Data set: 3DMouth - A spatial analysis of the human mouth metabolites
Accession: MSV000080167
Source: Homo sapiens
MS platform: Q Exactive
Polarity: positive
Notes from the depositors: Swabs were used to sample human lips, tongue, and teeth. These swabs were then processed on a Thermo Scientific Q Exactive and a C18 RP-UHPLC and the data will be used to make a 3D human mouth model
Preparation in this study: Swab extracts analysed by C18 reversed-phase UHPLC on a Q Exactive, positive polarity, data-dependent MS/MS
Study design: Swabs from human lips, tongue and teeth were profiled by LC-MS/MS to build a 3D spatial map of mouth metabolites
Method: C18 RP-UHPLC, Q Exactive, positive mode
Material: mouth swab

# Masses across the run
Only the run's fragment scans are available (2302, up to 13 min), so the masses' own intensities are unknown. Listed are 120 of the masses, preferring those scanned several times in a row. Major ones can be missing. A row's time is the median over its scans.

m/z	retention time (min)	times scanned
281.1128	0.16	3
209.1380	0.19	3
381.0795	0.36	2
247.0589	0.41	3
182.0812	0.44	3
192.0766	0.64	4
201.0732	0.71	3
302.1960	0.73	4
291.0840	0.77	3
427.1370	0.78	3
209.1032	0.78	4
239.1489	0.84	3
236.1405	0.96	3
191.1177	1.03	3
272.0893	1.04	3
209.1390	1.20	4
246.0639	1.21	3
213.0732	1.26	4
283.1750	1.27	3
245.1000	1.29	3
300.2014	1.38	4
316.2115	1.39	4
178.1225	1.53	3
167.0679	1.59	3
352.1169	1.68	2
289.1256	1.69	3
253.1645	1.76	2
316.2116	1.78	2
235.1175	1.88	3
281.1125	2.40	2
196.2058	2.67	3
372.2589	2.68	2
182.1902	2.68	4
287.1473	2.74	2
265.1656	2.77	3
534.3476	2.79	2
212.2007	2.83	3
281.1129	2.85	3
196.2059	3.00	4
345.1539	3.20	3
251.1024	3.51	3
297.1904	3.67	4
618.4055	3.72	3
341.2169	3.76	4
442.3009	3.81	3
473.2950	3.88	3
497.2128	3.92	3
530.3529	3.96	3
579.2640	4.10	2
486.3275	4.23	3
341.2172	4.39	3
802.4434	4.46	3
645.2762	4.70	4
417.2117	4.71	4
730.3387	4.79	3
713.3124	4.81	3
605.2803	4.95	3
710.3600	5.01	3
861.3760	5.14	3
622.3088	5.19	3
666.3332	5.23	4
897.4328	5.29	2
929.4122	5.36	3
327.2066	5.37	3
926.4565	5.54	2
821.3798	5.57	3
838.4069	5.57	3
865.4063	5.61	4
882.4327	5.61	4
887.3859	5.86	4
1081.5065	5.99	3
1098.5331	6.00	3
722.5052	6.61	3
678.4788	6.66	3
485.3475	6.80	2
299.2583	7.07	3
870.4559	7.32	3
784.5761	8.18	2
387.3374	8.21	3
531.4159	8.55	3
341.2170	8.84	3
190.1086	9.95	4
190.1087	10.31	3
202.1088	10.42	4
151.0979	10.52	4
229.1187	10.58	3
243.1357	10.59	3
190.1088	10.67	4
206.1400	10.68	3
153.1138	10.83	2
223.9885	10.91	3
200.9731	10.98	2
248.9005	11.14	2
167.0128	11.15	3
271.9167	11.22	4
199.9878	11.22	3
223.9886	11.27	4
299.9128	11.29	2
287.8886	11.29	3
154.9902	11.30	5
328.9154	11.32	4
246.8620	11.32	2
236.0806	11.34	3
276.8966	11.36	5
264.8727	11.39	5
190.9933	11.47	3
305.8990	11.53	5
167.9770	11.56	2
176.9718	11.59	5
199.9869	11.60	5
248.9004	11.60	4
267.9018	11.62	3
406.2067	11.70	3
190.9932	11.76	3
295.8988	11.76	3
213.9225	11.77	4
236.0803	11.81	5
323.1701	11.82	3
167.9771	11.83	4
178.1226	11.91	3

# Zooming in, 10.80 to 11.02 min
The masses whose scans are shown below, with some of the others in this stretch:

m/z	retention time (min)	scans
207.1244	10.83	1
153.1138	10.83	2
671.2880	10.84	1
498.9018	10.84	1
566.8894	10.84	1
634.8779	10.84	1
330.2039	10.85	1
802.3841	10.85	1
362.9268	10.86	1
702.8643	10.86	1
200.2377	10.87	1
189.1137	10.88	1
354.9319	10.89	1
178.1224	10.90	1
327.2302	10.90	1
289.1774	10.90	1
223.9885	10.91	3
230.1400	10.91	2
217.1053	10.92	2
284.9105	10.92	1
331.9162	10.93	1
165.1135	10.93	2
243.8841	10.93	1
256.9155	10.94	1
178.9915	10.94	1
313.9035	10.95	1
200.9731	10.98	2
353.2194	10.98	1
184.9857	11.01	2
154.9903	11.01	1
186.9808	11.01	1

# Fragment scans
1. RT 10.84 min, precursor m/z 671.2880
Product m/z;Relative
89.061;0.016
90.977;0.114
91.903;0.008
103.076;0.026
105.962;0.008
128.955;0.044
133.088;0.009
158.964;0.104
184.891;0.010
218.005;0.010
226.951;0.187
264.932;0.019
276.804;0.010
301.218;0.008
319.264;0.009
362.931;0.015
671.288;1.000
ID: Ion formula probably C30H48NaO15+. This ion alone may not settle the call.

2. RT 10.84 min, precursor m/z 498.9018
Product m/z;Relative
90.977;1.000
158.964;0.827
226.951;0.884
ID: Reads as salt cluster ion. Confidence 0.96.

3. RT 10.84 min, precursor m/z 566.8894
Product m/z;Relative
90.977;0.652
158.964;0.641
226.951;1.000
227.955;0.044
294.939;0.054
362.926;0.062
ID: Reads as salt cluster ion. Confidence 0.80.

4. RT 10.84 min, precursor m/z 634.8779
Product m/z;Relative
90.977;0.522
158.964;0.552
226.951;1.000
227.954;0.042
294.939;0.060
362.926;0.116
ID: Reads as salt cluster ion. Confidence 0.80.

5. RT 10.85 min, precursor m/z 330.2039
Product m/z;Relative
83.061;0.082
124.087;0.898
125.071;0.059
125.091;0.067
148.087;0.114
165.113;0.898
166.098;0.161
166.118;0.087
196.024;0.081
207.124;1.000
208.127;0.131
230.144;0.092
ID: Low-mass fragments fit 166.098 C8H12N3O+, 124.087 C6H10N3+, 83.061 C4H7N2+. Formula: undetermined. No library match.

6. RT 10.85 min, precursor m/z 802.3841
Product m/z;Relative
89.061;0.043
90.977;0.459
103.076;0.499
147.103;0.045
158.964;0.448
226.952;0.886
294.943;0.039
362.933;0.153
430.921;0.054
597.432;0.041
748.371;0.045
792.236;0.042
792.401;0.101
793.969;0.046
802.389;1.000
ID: Low-mass fragments fit 147.103 C7H15O3+, 103.076 C5H11O2+. Formula: undetermined. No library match.

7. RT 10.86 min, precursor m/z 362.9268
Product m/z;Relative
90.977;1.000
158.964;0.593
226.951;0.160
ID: Reads as salt cluster ion. Confidence 0.94.

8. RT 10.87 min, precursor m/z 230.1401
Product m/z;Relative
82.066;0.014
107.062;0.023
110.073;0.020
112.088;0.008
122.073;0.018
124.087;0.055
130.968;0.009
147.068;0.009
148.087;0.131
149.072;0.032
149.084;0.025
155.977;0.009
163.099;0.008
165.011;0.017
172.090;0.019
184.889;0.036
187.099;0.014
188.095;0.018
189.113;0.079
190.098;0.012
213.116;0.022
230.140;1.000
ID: Ion formula C12H16N5+; adduct and structure open. Confidence 0.98. Class: Diazines. This scan alone may not settle the call.
Peak assignments: m/z 230.140 C12H16N5+ (precursor) | m/z 189.113 C10H13N4+ (C2H3N lost) | m/z 187.099 C10H11N4+ (C2H5N lost) | m/z 163.099 C8H11N4+ (C4H5N lost) | m/z 148.087 C8H10N3+ (C4H6N2 lost) | m/z 147.068 C7H7N4+ (C5H9N lost) | m/z 124.087 C6H10N3+ (C6H6N2 lost) | m/z 112.088 C5H10N3+ (C7H6N2 lost) | m/z 82.066 C5H8N+ (C7H8N4 lost)

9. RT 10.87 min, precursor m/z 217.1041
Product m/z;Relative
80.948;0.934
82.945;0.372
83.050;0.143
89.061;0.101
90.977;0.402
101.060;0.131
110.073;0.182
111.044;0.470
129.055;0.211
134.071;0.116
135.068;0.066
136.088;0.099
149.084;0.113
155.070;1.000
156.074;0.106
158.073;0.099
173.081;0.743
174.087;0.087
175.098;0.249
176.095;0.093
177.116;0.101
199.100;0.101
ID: Low-mass fragments fit 134.071 C7H8N3+. Formula: undetermined. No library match.

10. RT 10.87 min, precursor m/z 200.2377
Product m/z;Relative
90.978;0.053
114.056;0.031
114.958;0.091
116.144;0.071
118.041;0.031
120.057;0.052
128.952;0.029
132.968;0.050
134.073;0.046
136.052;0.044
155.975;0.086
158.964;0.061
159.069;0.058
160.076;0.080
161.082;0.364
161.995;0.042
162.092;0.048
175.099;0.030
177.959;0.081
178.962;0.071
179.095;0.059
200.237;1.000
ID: Ion formula probably C13H30N+. This scan alone may not settle the call.

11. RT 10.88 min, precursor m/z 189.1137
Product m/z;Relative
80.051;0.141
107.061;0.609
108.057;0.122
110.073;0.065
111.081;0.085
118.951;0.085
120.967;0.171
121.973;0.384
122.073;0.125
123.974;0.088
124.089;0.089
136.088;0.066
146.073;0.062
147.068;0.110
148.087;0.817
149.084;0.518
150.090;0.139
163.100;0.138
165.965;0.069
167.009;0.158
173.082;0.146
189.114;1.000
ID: Ion formula probably C10H13N4+.

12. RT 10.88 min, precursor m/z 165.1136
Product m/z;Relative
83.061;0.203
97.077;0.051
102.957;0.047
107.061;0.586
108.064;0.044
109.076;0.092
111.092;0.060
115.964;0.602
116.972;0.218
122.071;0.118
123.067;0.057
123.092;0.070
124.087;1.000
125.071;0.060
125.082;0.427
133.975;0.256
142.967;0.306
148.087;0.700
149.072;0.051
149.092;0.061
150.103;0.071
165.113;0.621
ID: Ion formula C8H13N4+; adduct and structure open. Confidence 1.00.
Peak assignments: m/z 165.113 C8H13N4+ (precursor) | m/z 148.087 C8H10N3+ (NH3 lost) | m/z 125.082 C5H9N4+ (C3H4 lost) | m/z 124.087 C6H10N3+ (C2H3N lost) | m/z 123.092 C7H11N2+ (CH2N2 lost) | m/z 123.067 C5H7N4+ (C3H6 lost) | m/z 122.071 C6H8N3+ (C2H5N lost) | m/z 111.092 C6H11N2+ (C2H2N2 lost) | m/z 109.076 C6H9N2+ (C2H4N2 lost) | m/z 107.061 C6H7N2+ (C2H6N2 lost) | m/z 97.077 C5H9N2+ (C3H4N2 lost) | m/z 83.061 C4H7N2+ (C4H6N2 lost)

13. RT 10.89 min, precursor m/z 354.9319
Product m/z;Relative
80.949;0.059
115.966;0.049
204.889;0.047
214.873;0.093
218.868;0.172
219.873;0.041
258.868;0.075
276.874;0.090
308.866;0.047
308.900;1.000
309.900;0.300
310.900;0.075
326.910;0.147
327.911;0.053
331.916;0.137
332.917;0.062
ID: Reads as inorganic or metal-containing ion. Confidence 0.80.

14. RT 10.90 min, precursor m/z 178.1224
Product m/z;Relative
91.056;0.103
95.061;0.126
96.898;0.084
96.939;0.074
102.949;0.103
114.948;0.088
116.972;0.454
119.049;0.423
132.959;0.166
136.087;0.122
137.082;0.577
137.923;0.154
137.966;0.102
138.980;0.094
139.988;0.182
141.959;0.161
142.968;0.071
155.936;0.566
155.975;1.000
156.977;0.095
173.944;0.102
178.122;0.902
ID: Ion formula probably C11H16NO+. Much of the strong signal is not assigned to this ion.

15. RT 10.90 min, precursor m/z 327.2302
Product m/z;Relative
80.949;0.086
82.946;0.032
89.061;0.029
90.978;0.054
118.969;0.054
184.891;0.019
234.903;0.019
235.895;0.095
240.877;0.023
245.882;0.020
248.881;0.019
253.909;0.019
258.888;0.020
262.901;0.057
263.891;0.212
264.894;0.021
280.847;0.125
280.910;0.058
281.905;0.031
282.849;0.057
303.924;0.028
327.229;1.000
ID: Ion formula probably C20H32NaO2+. This ion alone may not settle the call.

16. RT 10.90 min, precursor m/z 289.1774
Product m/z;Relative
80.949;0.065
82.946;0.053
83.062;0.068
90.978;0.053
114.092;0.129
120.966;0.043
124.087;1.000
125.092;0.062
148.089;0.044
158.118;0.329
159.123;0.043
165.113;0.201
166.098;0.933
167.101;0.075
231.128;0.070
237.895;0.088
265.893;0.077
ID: C14H21N6O+; most likely C14H20N6O as [M+H]+. No structure assigned. This scan alone may not settle the call. Confidence 0.80.
Peak assignments: m/z 166.098 C8H12N3O+ (C6H9N3 lost) | m/z 165.113 C8H13N4+ (C6H8N2O lost) | m/z 124.087 C6H10N3+ (C8H11N3O lost) | m/z 114.092 C6H12NO+ (C8H9N5 lost)

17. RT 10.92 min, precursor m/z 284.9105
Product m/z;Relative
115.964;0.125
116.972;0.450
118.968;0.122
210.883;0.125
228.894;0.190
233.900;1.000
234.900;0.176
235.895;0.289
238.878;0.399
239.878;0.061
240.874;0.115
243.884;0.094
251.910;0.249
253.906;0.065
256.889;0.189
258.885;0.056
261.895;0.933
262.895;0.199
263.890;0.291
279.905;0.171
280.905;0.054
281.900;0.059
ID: Reads as inorganic or metal-containing ion. Confidence 0.80.

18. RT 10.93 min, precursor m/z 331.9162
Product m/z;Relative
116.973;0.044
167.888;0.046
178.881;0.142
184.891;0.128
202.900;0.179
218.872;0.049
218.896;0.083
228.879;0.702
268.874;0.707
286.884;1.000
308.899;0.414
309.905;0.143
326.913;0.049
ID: Reads as inorganic or metal-containing ion. Confidence 0.80.

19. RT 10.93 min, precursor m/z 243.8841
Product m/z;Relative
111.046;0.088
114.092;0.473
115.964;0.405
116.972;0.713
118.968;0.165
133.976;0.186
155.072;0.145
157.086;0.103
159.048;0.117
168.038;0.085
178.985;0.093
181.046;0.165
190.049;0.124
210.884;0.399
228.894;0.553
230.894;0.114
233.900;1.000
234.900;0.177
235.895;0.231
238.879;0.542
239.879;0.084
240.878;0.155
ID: Reads as inorganic or metal-containing ion. Confidence 0.80.

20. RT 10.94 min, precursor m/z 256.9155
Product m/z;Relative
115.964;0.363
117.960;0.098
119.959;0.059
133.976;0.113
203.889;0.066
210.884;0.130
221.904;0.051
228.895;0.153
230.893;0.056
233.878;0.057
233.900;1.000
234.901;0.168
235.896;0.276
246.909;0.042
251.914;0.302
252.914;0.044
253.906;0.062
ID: Reads as inorganic or metal-containing ion. Confidence 0.80.

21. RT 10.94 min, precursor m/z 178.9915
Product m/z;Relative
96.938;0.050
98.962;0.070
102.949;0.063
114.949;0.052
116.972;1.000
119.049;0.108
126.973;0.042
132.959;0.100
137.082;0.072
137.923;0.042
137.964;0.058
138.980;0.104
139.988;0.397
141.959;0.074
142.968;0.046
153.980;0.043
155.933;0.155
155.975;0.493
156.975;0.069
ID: Reads as inorganic or metal-containing ion. Confidence 0.80.

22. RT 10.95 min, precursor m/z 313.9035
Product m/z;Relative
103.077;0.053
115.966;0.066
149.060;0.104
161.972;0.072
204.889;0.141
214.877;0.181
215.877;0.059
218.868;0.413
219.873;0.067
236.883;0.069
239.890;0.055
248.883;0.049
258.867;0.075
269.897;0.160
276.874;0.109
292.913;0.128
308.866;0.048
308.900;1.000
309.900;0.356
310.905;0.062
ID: Reads as inorganic or metal-containing ion. Confidence 0.80.

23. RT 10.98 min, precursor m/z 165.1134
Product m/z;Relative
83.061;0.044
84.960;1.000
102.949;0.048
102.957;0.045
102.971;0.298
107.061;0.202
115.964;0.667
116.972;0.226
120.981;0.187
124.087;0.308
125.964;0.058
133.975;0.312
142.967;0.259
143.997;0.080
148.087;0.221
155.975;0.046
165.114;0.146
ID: Ion formula probably C8H13N4+. Much of the strong signal is not assigned to this ion.

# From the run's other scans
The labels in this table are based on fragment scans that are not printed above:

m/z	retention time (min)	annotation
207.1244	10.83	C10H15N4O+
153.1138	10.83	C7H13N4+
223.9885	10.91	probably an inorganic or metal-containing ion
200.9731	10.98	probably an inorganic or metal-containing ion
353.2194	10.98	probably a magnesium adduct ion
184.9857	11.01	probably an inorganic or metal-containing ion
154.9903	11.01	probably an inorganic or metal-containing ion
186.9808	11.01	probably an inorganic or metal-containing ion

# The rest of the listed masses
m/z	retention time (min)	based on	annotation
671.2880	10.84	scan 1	tentatively C30H48NaO15+
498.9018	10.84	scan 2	probably a salt cluster ion
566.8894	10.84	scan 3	probably a salt cluster ion
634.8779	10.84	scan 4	probably a salt cluster ion
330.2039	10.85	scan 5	not assigned
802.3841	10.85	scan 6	not assigned
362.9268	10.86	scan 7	probably a salt cluster ion
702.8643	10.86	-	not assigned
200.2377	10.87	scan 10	tentatively C13H30N+
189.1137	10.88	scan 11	tentatively C10H13N4+
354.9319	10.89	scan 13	probably an inorganic or metal-containing ion
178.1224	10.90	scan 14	tentatively C11H16NO+ (the spectrum may be mixed)
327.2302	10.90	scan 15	tentatively C20H32NaO2+
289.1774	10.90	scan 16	probably C14H20N6O [M+H]+
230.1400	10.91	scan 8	probably C12H16N5+
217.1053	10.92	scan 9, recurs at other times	not assigned (perhaps background, or a peak's tail)
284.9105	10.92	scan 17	probably an inorganic or metal-containing ion
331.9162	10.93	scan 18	probably an inorganic or metal-containing ion
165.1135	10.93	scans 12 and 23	C8H13N4+
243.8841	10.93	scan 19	probably an inorganic or metal-containing ion
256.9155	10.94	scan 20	probably an inorganic or metal-containing ion
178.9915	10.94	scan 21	probably an inorganic or metal-containing ion
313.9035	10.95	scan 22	probably an inorganic or metal-containing ion